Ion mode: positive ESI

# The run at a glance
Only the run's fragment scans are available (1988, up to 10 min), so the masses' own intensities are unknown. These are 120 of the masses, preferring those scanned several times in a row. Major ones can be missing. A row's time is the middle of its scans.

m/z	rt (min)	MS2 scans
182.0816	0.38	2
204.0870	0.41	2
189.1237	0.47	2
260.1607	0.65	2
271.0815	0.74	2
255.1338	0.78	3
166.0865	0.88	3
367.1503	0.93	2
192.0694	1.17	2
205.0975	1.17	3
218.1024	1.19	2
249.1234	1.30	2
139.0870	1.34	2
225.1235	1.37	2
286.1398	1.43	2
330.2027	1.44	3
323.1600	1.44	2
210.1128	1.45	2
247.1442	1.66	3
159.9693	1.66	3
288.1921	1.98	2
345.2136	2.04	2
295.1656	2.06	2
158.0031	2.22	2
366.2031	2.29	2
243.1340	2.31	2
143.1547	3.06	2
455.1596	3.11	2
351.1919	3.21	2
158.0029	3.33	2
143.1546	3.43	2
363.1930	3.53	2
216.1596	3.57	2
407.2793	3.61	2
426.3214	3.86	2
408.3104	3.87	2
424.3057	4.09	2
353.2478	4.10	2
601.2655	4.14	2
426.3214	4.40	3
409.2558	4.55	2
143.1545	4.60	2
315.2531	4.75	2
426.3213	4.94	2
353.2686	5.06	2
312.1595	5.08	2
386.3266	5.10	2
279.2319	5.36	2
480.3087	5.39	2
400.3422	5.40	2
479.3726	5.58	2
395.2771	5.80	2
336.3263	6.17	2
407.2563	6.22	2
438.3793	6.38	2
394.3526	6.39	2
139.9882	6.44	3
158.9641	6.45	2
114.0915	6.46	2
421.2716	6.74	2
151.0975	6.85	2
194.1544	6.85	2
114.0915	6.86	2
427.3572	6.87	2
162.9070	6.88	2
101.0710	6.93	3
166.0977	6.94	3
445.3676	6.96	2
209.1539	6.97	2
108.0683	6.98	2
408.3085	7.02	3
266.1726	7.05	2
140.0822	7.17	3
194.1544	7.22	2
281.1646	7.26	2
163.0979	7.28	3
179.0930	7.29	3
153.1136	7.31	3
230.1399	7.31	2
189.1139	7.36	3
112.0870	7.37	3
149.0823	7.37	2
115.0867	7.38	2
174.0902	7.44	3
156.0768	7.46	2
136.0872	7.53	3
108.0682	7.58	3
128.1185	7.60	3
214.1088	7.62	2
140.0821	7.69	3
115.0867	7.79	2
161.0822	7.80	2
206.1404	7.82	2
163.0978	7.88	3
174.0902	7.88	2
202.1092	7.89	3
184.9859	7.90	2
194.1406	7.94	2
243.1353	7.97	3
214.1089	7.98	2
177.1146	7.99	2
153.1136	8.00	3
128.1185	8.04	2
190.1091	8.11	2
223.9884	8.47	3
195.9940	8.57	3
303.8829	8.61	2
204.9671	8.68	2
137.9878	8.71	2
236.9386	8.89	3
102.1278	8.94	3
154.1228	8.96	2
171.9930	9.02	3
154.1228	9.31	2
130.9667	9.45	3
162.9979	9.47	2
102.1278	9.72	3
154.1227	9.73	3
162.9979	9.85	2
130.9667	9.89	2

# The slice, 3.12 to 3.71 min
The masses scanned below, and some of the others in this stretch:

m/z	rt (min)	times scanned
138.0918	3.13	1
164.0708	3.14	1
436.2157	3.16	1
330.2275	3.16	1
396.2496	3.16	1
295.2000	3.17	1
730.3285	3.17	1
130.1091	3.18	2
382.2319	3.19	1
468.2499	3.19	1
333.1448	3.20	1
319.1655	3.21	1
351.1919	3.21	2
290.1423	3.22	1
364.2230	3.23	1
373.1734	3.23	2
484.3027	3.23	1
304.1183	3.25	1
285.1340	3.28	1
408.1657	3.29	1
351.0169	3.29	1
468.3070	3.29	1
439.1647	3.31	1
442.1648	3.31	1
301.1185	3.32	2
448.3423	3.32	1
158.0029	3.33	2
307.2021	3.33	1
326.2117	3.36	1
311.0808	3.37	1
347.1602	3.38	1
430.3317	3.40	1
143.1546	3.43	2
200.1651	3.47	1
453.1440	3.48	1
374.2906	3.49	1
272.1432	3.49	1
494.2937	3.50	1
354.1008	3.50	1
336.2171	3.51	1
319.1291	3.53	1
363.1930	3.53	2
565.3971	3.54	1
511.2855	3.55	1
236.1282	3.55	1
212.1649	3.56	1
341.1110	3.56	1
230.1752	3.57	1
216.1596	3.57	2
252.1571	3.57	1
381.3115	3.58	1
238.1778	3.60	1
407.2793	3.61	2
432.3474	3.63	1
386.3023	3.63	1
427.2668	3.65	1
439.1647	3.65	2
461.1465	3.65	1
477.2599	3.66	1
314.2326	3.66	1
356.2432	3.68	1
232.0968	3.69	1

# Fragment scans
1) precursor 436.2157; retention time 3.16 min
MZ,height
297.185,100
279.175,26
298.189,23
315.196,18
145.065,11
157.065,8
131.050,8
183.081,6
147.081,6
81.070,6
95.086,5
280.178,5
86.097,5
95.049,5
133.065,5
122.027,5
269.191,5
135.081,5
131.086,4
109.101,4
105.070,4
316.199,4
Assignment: Ion formula probably C23H34NO5S+. Estimated probability 0.69.
Fragment ions:
m/z 81.070 C6H9+
m/z 86.097 C5H12N+
m/z 95.049 C6H7O+
m/z 95.086 C7H11+
m/z 109.101 C8H13+
m/z 122.027 C3H8NO2S+
m/z 131.050 C9H7O+
m/z 131.086 C10H11+
m/z 133.065 C9H9O+
m/z 135.081 C9H11O+
m/z 145.065 C10H9O+
m/z 147.081 C10H11O+
m/z 157.065 C11H9O+
m/z 183.081 C13H11O+
m/z 269.191 C19H25O+
m/z 279.175 C20H23O+
m/z 297.185 C20H25O2+
m/z 315.196 C20H27O3+

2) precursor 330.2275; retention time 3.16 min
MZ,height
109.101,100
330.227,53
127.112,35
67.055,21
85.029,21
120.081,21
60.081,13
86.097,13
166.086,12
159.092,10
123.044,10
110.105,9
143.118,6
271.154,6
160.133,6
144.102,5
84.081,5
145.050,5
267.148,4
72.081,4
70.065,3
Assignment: Likely formula C17H31NO5 ([M+H]+, ion C17H32NO5+). Estimated probability 0.85.
Fragment ions:
m/z 60.081 C3H10N+
m/z 67.055 C5H7+
m/z 84.081 C5H10N+
m/z 85.029 C4H5O2+
m/z 86.097 C5H12N+
m/z 109.101 C8H13+
m/z 120.081 C8H10N+
m/z 123.044 C7H7O2+
m/z 127.112 C8H15O+
m/z 144.102 C7H14NO2+
m/z 145.050 C6H9O4+
m/z 160.133 C8H18NO2+
m/z 166.086 C9H12NO2+
m/z 271.154 C14H23O5+
m/z 330.227 C17H32NO5+ precursor

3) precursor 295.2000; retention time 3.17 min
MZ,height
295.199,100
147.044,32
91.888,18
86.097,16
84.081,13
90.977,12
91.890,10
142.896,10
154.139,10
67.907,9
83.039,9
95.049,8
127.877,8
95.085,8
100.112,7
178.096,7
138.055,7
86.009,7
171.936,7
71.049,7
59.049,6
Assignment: Ion formula probably C14H28N2NaO3+. This ion alone may not settle the call.

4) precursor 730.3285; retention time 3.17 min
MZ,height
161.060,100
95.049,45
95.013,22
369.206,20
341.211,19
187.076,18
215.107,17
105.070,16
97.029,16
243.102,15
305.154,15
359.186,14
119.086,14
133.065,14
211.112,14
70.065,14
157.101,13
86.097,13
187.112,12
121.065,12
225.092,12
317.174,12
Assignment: Tentatively Nomilinic acid glycoside, CC(=O)OC(CC(=O)O)C1(C)C(C(C)(C)O)CC(=O)C2(C)C1CCC(C)(C(OC1OC(CO)C(O)C(O)C1O)c1ccoc1)C21OC1C(=O)O or a related isomer (C34H48O16, [M+NH4]+). Estimated probability 0.51.
Fragment ions:
m/z 95.013 C5H3O2+
m/z 95.049 C6H7O+
m/z 97.029 C5H5O2+
m/z 105.070 C8H9+
m/z 119.086 C9H11+
m/z 121.065 C8H9O+
m/z 133.065 C9H9O+
m/z 157.101 C12H13+
m/z 161.060 C10H9O2+
m/z 187.076 C12H11O2+
m/z 187.112 C13H15O+
m/z 211.112 C15H15O+
m/z 215.107 C14H15O2+
m/z 225.092 C15H13O2+
m/z 243.102 C15H15O3+
m/z 305.154 C21H21O2+
m/z 317.174 C19H25O4+
m/z 341.211 C22H29O3+
m/z 359.186 C21H27O5+
m/z 369.206 C23H29O4+
Structure candidates for C34H48O16 [M+NH4]+, most likely first:
Nomilinic acid glycoside, CC(=O)OC(CC(=O)O)C1(C)C(C(C)(C)O)CC(=O)C2(C)C1CCC(C)(C(OC1OC(CO)C(O)C(O)C1O)c1ccoc1)C21OC1C(=O)O (0.40)
something else (0.60)

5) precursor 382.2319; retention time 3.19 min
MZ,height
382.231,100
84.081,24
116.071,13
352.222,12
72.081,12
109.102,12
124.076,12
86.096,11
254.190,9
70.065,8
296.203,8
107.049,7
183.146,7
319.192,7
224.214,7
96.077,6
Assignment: Neutral losses: CH2O to 352.222. Small ions: 124.076 C7H10NO+, 116.071 C5H10NO2+, 109.102 C8H13+, 107.049 C7H7O+, 86.096 C5H12N+, 84.081 C5H10N+, 72.081 C4H10N+, 70.065 C4H8N+. Commonly read as 86.096 (leucine or isoleucine immonium), 84.081 (lysine or pipecolate immonium), 70.065 (proline immonium), though other structures fit.

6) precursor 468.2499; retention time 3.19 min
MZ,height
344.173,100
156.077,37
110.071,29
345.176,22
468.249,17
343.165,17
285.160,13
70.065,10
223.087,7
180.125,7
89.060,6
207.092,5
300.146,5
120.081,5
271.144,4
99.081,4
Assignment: Ion formula probably C26H34N3O5+. Possibly formed in the source. Estimated probability 0.89.
Fragment ions:
m/z 70.065 C4H8N+
m/z 110.071 C5H8N3+
m/z 120.081 C8H10N+
m/z 156.077 C6H10N3O2+
m/z 207.092 C14H11N2+
m/z 223.087 C14H11N2O+
m/z 285.160 C17H21N2O2+
m/z 343.165 C19H23N2O4+
m/z 344.173 C19H24N2O4+•
m/z 468.249 C26H34N3O5+ precursor

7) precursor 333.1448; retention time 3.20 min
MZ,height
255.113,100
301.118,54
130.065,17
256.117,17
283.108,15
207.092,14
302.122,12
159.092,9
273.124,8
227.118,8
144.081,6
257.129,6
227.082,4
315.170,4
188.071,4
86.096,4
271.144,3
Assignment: Likely formula C17H20N2O5 ([M+H]+, ion C17H21N2O5+). Estimated probability 0.92.
Fragment ions:
m/z 130.065 C9H8N+
m/z 144.081 C10H10N+
m/z 159.092 C10H11N2+
m/z 207.092 C14H11N2+
m/z 227.082 C13H11N2O2+
m/z 227.118 C14H15N2O+
m/z 255.113 C15H15N2O2+
m/z 257.129 C15H17N2O2+
m/z 273.124 C15H17N2O3+
m/z 283.108 C16H15N2O3+
m/z 301.118 C16H17N2O4+

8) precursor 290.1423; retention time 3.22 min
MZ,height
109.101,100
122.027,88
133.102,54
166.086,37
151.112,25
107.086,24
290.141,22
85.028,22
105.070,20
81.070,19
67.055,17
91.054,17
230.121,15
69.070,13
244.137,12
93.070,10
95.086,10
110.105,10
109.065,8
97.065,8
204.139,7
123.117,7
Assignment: Likely formula C13H23NO4S ([M+H]+, ion C13H24NO4S+). Estimated probability 0.91. Class: Carboxylic acids and derivatives.
Fragment ions:
m/z 67.055 C5H7+
m/z 69.070 C5H9+
m/z 81.070 C6H9+
m/z 85.028 C4H5O2+
m/z 91.054 C7H7+
m/z 93.070 C7H9+
m/z 95.086 C7H11+
m/z 97.065 C6H9O+
m/z 105.070 C8H9+
m/z 107.086 C8H11+
m/z 109.065 C7H9O+
m/z 109.101 C8H13+
m/z 122.027 C3H8NO2S+
m/z 123.117 C9H15+
m/z 133.102 C10H13+
m/z 151.112 C10H15O+
m/z 166.086 C9H12NO2+
m/z 204.139 C13H18NO+
m/z 230.121 C11H20NO2S+
m/z 244.137 C12H22NO2S+
m/z 290.141 C13H24NO4S+ precursor

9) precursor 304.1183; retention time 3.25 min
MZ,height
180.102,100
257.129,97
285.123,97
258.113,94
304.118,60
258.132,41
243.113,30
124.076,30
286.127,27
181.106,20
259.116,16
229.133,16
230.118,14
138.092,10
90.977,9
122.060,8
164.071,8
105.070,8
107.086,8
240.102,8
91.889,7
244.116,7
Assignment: Ion formula probably C16H18NO5+. A better scan would help confirm this. Much of the strong signal is not assigned to this ion.

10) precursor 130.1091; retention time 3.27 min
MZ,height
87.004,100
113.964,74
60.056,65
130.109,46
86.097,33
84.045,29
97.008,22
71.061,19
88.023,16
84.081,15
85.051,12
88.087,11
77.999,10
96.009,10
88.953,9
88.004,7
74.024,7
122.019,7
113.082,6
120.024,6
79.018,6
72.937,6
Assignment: Likely formula C4H11N5 ([M+H]+, ion C4H12N5+). Much of the strong signal is not assigned to this ion.

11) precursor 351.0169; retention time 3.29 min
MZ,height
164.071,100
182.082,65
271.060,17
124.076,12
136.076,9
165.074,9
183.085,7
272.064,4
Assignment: Neutral losses: SO3 to 271.060. Small ions: 136.076 C8H10NO+, 124.076 C7H10NO+.

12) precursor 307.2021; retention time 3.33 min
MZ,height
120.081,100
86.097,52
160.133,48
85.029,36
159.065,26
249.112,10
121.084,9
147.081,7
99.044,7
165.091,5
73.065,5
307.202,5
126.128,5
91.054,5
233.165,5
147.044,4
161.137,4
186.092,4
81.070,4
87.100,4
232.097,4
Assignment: Ion formula probably C17H27N2O3+. Estimated probability 0.54.
Fragment ions:
m/z 73.065 C4H9O+
m/z 85.029 C4H5O2+
m/z 86.097 C5H12N+
m/z 91.054 C7H7+
m/z 99.044 C5H7O2+
m/z 120.081 C8H10N+
m/z 126.128 C8H16N+
m/z 147.044 C9H7O2+
m/z 147.081 C10H11O+
m/z 160.133 C8H18NO2+
m/z 165.091 C10H13O2+
m/z 233.165 C14H21N2O+
m/z 307.202 C17H27N2O3+ precursor

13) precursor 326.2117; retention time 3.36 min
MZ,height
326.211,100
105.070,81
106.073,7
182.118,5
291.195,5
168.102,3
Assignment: Ion formula probably C21H28NO2+. Estimated probability 0.68.
Fragment ions:
m/z 105.070 C8H9+
m/z 168.102 C9H14NO2+
m/z 182.118 C10H16NO2+
m/z 326.211 C21H28NO2+ precursor

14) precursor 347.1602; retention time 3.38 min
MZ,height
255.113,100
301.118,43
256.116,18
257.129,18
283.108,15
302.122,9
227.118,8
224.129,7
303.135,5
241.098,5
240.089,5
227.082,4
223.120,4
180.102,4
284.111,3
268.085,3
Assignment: Likely formula C18H22N2O5 ([M+H]+, ion C18H23N2O5+). Estimated probability 0.84.
Fragment ions:
m/z 180.102 C10H14NO2+
m/z 224.129 C12H18NO3+
m/z 227.082 C13H11N2O2+
m/z 227.118 C14H15N2O+
m/z 241.098 C14H13N2O2+
m/z 255.113 C15H15N2O2+
m/z 257.129 C15H17N2O2+
m/z 283.108 C16H15N2O3+
m/z 301.118 C16H17N2O4+
m/z 303.135 C16H19N2O4+

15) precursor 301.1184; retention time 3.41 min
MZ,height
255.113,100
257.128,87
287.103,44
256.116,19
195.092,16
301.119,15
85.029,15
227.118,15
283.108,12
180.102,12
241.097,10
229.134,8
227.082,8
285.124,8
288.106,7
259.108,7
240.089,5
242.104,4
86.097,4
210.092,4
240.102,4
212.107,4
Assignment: Ion formula C16H17N2O4+; adduct and structure open. Estimated probability 0.99.
Fragment ions:
m/z 85.029 C4H5O2+
m/z 180.102 C10H14NO2+
m/z 195.092 C13H11N2+
m/z 210.092 C14H12NO+
m/z 227.082 C13H11N2O2+
m/z 227.118 C14H15N2O+
m/z 229.134 C14H17N2O+
m/z 241.097 C14H13N2O2+
m/z 255.113 C15H15N2O2+
m/z 257.128 C15H17N2O2+
m/z 259.108 C14H15N2O3+
m/z 283.108 C16H15N2O3+
m/z 287.103 C15H15N2O4+
m/z 301.119 C16H17N2O4+ precursor

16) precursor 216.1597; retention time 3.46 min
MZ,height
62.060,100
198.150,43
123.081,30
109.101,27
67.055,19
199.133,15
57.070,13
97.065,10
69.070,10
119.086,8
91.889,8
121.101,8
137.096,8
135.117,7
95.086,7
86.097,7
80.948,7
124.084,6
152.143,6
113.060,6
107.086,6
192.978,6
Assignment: Likely formula C11H21NO3 ([M+H]+, ion C11H22NO3+). Estimated probability 0.93.
Fragment ions:
m/z 57.070 C4H9+
m/z 62.060 C2H8NO+
m/z 67.055 C5H7+
m/z 69.070 C5H9+
m/z 86.097 C5H12N+
m/z 95.086 C7H11+
m/z 97.065 C6H9O+
m/z 107.086 C8H11+
m/z 109.101 C8H13+
m/z 113.060 C6H9O2+
m/z 119.086 C9H11+
m/z 121.101 C9H13+
m/z 123.081 C8H11O+
m/z 135.117 C10H15+
m/z 137.096 C9H13O+
m/z 152.143 C10H18N+
m/z 198.150 C11H20NO2+
m/z 199.133 C11H19O3+
Structure candidates for C11H21NO3 [M+H]+, most likely first:
O=CCCCCCCCC(=O)NCCO (in silico) (0.11)
CC(=O)CCCCCCC(=O)NCCO (in silico) (0.07)
something else (0.82)

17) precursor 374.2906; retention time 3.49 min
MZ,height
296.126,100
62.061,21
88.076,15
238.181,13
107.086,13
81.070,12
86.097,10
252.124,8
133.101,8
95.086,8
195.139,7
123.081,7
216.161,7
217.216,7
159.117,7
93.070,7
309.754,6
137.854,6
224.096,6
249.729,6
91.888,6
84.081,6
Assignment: Ion formula probably C20H40NO5+. A better scan would help confirm this. Much of the strong signal is not assigned to this ion.

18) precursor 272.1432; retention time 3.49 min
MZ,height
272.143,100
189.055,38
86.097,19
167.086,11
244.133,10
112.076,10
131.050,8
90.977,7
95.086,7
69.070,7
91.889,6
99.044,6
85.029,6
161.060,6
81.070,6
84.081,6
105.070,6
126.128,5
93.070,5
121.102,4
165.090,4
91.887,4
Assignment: Ion formula probably C20H18N+. This ion alone may not settle the call.

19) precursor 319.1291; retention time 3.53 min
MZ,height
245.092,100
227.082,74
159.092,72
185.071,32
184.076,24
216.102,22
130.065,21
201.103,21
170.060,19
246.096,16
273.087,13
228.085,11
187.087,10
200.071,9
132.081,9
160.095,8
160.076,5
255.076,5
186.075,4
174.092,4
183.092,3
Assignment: Likely formula C16H18N2O5 ([M+H]+, ion C16H19N2O5+). Estimated probability 0.98.
Fragment ions:
m/z 130.065 C9H8N+
m/z 132.081 C9H10N+
m/z 159.092 C10H11N2+
m/z 160.076 C10H10NO+
m/z 170.060 C11H8NO+
m/z 174.092 C11H12NO+
m/z 184.076 C12H10NO+
m/z 185.071 C11H9N2O+
m/z 187.087 C11H11N2O+
m/z 200.071 C12H10NO2+
m/z 201.103 C12H13N2O+
m/z 216.102 C13H14NO2+
m/z 227.082 C13H11N2O2+
m/z 245.092 C13H13N2O3+
m/z 255.076 C14H11N2O3+
m/z 273.087 C14H13N2O4+
Structure candidates for C16H18N2O5 [M+H]+, most likely first:
CCOC(=O)C(Cc1c[nH]c2ccccc12)NC(=O)CC(=O)O (in silico) (0.19)
something else (0.81)

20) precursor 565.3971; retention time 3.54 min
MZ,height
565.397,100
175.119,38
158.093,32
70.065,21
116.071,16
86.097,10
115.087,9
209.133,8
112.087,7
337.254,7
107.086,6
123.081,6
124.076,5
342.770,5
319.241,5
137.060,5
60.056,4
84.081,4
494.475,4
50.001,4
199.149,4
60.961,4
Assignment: Formula C30H52N4O6, ion [M+H]+. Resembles Arg-CA (CC(CCC(=O)NC(CCCN=C(N)N)C(=O)O)C1CCC2C3C(O)CC4CC(O)CCC4(C)C3CC(O)C12C) but not peak for peak; possibly an isomer.
Fragment ions:
m/z 70.065 C4H8N+
m/z 107.086 C8H11+
m/z 112.087 C5H10N3+
m/z 115.087 C5H11N2O+
m/z 116.071 C5H10NO2+
m/z 158.093 C6H12N3O2+
m/z 175.119 C6H15N4O2+
m/z 199.149 C15H19+
m/z 209.133 C16H17+
m/z 565.397 C30H53N4O6+ precursor

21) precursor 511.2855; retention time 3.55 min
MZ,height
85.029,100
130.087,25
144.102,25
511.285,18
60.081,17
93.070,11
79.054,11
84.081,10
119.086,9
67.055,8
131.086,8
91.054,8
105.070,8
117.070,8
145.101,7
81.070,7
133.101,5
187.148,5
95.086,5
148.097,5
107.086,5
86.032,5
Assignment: Small ions: 145.101 C11H13+, 144.102 C7H14NO2+, 133.101 C10H13+, 131.086 C10H11+, 130.087 C6H12NO2+, 119.086 C9H11+, 117.070 C9H9+, 105.070 C8H9+, 93.070 C7H9+, 91.054 C7H7+, 85.029 C4H5O2+, 84.081 C5H10N+, 81.070 C6H9+, 79.054 C6H7+, 67.055 C5H7+, 60.081 C3H10N+. Commonly read as 85.029 (the acylcarnitine marker), though other structures fit. Ranked ion formulas (unconfirmed): C22H43N2O11+, score 0.22.

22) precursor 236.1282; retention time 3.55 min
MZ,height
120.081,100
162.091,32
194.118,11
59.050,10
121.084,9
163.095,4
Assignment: [M+H]+ of C13H17NO3, probably ethyl 2-acetamido-3-phenylpropanoate, CCOC(=O)C(Cc1ccccc1)NC(C)=O. Estimated probability 0.80.
Fragment ions:
m/z 59.050 C3H7O+
m/z 120.081 C8H10N+ phenylalanine immonium
m/z 162.091 C10H12NO+
m/z 194.118 C11H16NO2+
Structure candidates for C13H17NO3 [M+H]+, most likely first:
ethyl 2-acetamido-3-phenylpropanoate, CCOC(=O)C(Cc1ccccc1)NC(C)=O (0.80)
something else (0.20)

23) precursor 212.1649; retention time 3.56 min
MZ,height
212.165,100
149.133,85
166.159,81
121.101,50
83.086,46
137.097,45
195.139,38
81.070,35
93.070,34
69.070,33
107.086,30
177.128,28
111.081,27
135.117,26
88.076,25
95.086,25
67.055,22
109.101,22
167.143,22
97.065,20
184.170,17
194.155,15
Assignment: Ion formula C12H22NO2+; adduct and structure open. Estimated probability 1.00.
Fragment ions:
m/z 67.055 C5H7+
m/z 69.070 C5H9+
m/z 81.070 C6H9+
m/z 83.086 C6H11+
m/z 88.076 C4H10NO+
m/z 93.070 C7H9+
m/z 95.086 C7H11+
m/z 97.065 C6H9O+
m/z 107.086 C8H11+
m/z 109.101 C8H13+
m/z 111.081 C7H11O+
m/z 121.101 C9H13+
m/z 135.117 C10H15+
m/z 137.097 C9H13O+
m/z 149.133 C11H17+
m/z 166.159 C11H20N+
m/z 167.143 C11H19O+
m/z 177.128 C12H17O+
m/z 184.170 C11H22NO+
m/z 194.155 C12H20NO+
m/z 195.139 C12H19O2+
m/z 212.165 C12H22NO2+ precursor

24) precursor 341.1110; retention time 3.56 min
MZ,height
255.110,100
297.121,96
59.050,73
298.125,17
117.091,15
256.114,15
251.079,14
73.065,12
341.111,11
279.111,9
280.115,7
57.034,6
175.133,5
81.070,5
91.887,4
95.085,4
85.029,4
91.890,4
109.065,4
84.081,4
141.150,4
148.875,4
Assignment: Elutes with scan 19, and together they fit one molecule, C16H18N2O5, as [M+H]+ there and [M+Na]+ here. The ion is then C16H18N2NaO5+.
Fragment ions:
m/z 57.034 C3H5O+
m/z 59.050 C3H7O+
m/z 73.065 C4H9O+
m/z 81.070 C6H9+
m/z 85.029 C4H5O2+
m/z 95.085 C7H11+
m/z 117.091 C6H13O2+
m/z 251.079 C13H12N2NaO2+
m/z 255.110 C13H16N2NaO2+
m/z 279.111 C15H16N2NaO2+
m/z 297.121 C15H18N2NaO3+
m/z 341.111 C16H18N2NaO5+ precursor

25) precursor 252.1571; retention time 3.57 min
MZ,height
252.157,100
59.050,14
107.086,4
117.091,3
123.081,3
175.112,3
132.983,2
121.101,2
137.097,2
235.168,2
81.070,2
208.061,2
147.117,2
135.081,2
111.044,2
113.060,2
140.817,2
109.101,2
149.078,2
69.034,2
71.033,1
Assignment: Ion formula C12H23NNaO3+; adduct and structure open. This ion alone may not settle the call. Estimated probability 0.98.
Fragment ions:
m/z 59.050 C3H7O+
m/z 69.034 C4H5O+
m/z 81.070 C6H9+
m/z 107.086 C8H11+
m/z 109.101 C8H13+
m/z 111.044 C6H7O2+
m/z 113.060 C6H9O2+
m/z 117.091 C6H13O2+
m/z 121.101 C9H13+
m/z 123.081 C8H11O+
m/z 135.081 C9H11O+
m/z 137.097 C9H13O+
m/z 147.117 C11H15+
m/z 175.112 C12H15O+
m/z 252.157 C12H23NNaO3+ precursor

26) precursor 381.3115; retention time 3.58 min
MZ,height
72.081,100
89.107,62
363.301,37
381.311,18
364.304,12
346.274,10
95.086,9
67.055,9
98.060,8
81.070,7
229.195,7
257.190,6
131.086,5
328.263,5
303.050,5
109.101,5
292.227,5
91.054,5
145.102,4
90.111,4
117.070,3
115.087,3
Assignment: Likely formula C22H40N2O3 ([M+H]+, ion C22H41N2O3+). Estimated probability 0.82.
Fragment ions:
m/z 67.055 C5H7+
m/z 72.081 C4H10N+
m/z 81.070 C6H9+
m/z 89.107 C4H13N2+
m/z 91.054 C7H7+
m/z 95.086 C7H11+
m/z 98.060 C5H8NO+
m/z 109.101 C8H13+
m/z 131.086 C10H11+
m/z 145.102 C11H13+
m/z 292.227 C18H30NO2+
m/z 328.263 C22H34NO+
m/z 346.274 C22H36NO2+
m/z 363.301 C22H39N2O2+
m/z 381.311 C22H41N2O3+ precursor
Structure candidates for C22H40N2O3 [M+H]+, most likely first:
CCCCCC(O)C=CC1CCC(=O)C1CCCCC(=O)NCCCCN (in silico) (0.11)
something else (0.89)

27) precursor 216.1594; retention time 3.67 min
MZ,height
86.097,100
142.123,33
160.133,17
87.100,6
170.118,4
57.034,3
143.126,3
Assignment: Likely formula C11H21NO3 ([M+H]+, ion C11H22NO3+). Estimated probability 0.98. Class: Carboxylic acids and derivatives.
Fragment ions:
m/z 86.097 C5H12N+
m/z 142.123 C8H16NO+
m/z 160.133 C8H18NO2+
m/z 170.118 C9H16NO2+
Structure candidates for C11H21NO3 [M+H]+, most likely first:
ethyl 4-methyl-2-(propanoylamino)pentanoate, CCOC(=O)C(CC(C)C)NC(=O)CC (0.11)
something else (0.89)

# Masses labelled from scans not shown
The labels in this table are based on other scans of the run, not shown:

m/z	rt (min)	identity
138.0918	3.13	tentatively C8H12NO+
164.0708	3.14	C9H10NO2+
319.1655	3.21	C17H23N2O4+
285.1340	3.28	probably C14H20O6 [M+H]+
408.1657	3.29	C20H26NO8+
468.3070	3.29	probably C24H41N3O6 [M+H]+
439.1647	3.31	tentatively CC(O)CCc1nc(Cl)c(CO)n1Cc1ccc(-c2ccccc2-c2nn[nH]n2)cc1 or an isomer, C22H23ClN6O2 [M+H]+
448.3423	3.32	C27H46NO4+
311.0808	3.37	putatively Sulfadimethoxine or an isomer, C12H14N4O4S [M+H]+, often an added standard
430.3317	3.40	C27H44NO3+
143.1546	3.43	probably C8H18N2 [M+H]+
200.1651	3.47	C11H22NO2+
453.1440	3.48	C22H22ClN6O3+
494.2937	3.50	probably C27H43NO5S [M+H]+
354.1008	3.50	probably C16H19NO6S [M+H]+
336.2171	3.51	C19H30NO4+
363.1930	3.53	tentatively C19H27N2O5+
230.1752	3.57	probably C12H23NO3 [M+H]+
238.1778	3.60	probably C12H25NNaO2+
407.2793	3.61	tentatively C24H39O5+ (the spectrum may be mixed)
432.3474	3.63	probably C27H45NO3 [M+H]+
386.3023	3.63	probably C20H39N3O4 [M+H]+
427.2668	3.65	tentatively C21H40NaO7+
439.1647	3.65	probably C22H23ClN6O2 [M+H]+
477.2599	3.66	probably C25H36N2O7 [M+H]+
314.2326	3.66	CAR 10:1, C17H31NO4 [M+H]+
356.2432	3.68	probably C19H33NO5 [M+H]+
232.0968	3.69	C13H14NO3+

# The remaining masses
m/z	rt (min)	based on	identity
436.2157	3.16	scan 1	tentatively C23H34NO5S+
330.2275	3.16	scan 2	probably C17H31NO5 [M+H]+
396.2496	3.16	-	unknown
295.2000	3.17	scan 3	tentatively C14H28N2NaO3+
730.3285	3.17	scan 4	tentatively Nomilinic acid glycoside or an isomer, C34H48O16 [M+NH4]+
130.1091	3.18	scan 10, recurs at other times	probably C4H11N5 [M+H]+ (the spectrum may be mixed) (perhaps background, or a peak's tail)
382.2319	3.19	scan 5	unknown
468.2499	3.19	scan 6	tentatively C26H34N3O5+
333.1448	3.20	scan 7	probably C17H20N2O5 [M+H]+
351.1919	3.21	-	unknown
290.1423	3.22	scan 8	probably C13H23NO4S [M+H]+
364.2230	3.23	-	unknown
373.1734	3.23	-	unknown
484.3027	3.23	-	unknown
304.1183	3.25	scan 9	tentatively C16H18NO5+ (the spectrum may be mixed)
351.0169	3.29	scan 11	unknown
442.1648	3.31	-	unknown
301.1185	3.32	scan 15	C16H17N2O4+
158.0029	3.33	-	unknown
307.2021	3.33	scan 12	tentatively C17H27N2O3+
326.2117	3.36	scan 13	tentatively C21H28NO2+
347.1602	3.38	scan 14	probably C18H22N2O5 [M+H]+
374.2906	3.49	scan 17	tentatively C20H40NO5+ (the spectrum may be mixed)
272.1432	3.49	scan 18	tentatively C20H18N+
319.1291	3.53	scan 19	probably C16H18N2O5 [M+H]+
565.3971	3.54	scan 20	tentatively Arg-CA or an isomer, C30H52N4O6 [M+H]+
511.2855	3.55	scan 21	unknown
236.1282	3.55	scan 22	likely ethyl 2-acetamido-3-phenylpropanoate, C13H17NO3 [M+H]+
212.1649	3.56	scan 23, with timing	probably [M+H-H2O]+ of the molecule that gives 230.1752 (C12H23NO3)
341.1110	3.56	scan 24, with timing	probably [M+Na]+ of the molecule that gives 319.1291 (C16H18N2O5)
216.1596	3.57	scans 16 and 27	probably C11H21NO3 [M+H]+
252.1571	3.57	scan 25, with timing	probably [M+Na]+ of the molecule that gives 230.1752 (C12H23NO3)
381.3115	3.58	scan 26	probably C22H40N2O3 [M+H]+
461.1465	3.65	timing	probably [M+Na]+ of the molecule that gives 439.1647 (C22H23ClN6O2)

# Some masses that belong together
- At 3.53 min, 2 masses probably come from one molecule, C16H18N2O5: 319.1291 [M+H]+ and 341.1110 [M+Na]+.
- At 3.57 min, 3 masses probably come from one molecule, C12H23NO3: 230.1752 [M+H]+, 252.1571 [M+Na]+ and 212.1649 [M+H-H2O]+.
- At 3.65 min, 2 masses probably come from one molecule, C22H23ClN6O2: 439.1647 [M+H]+ and 461.1465 [M+Na]+.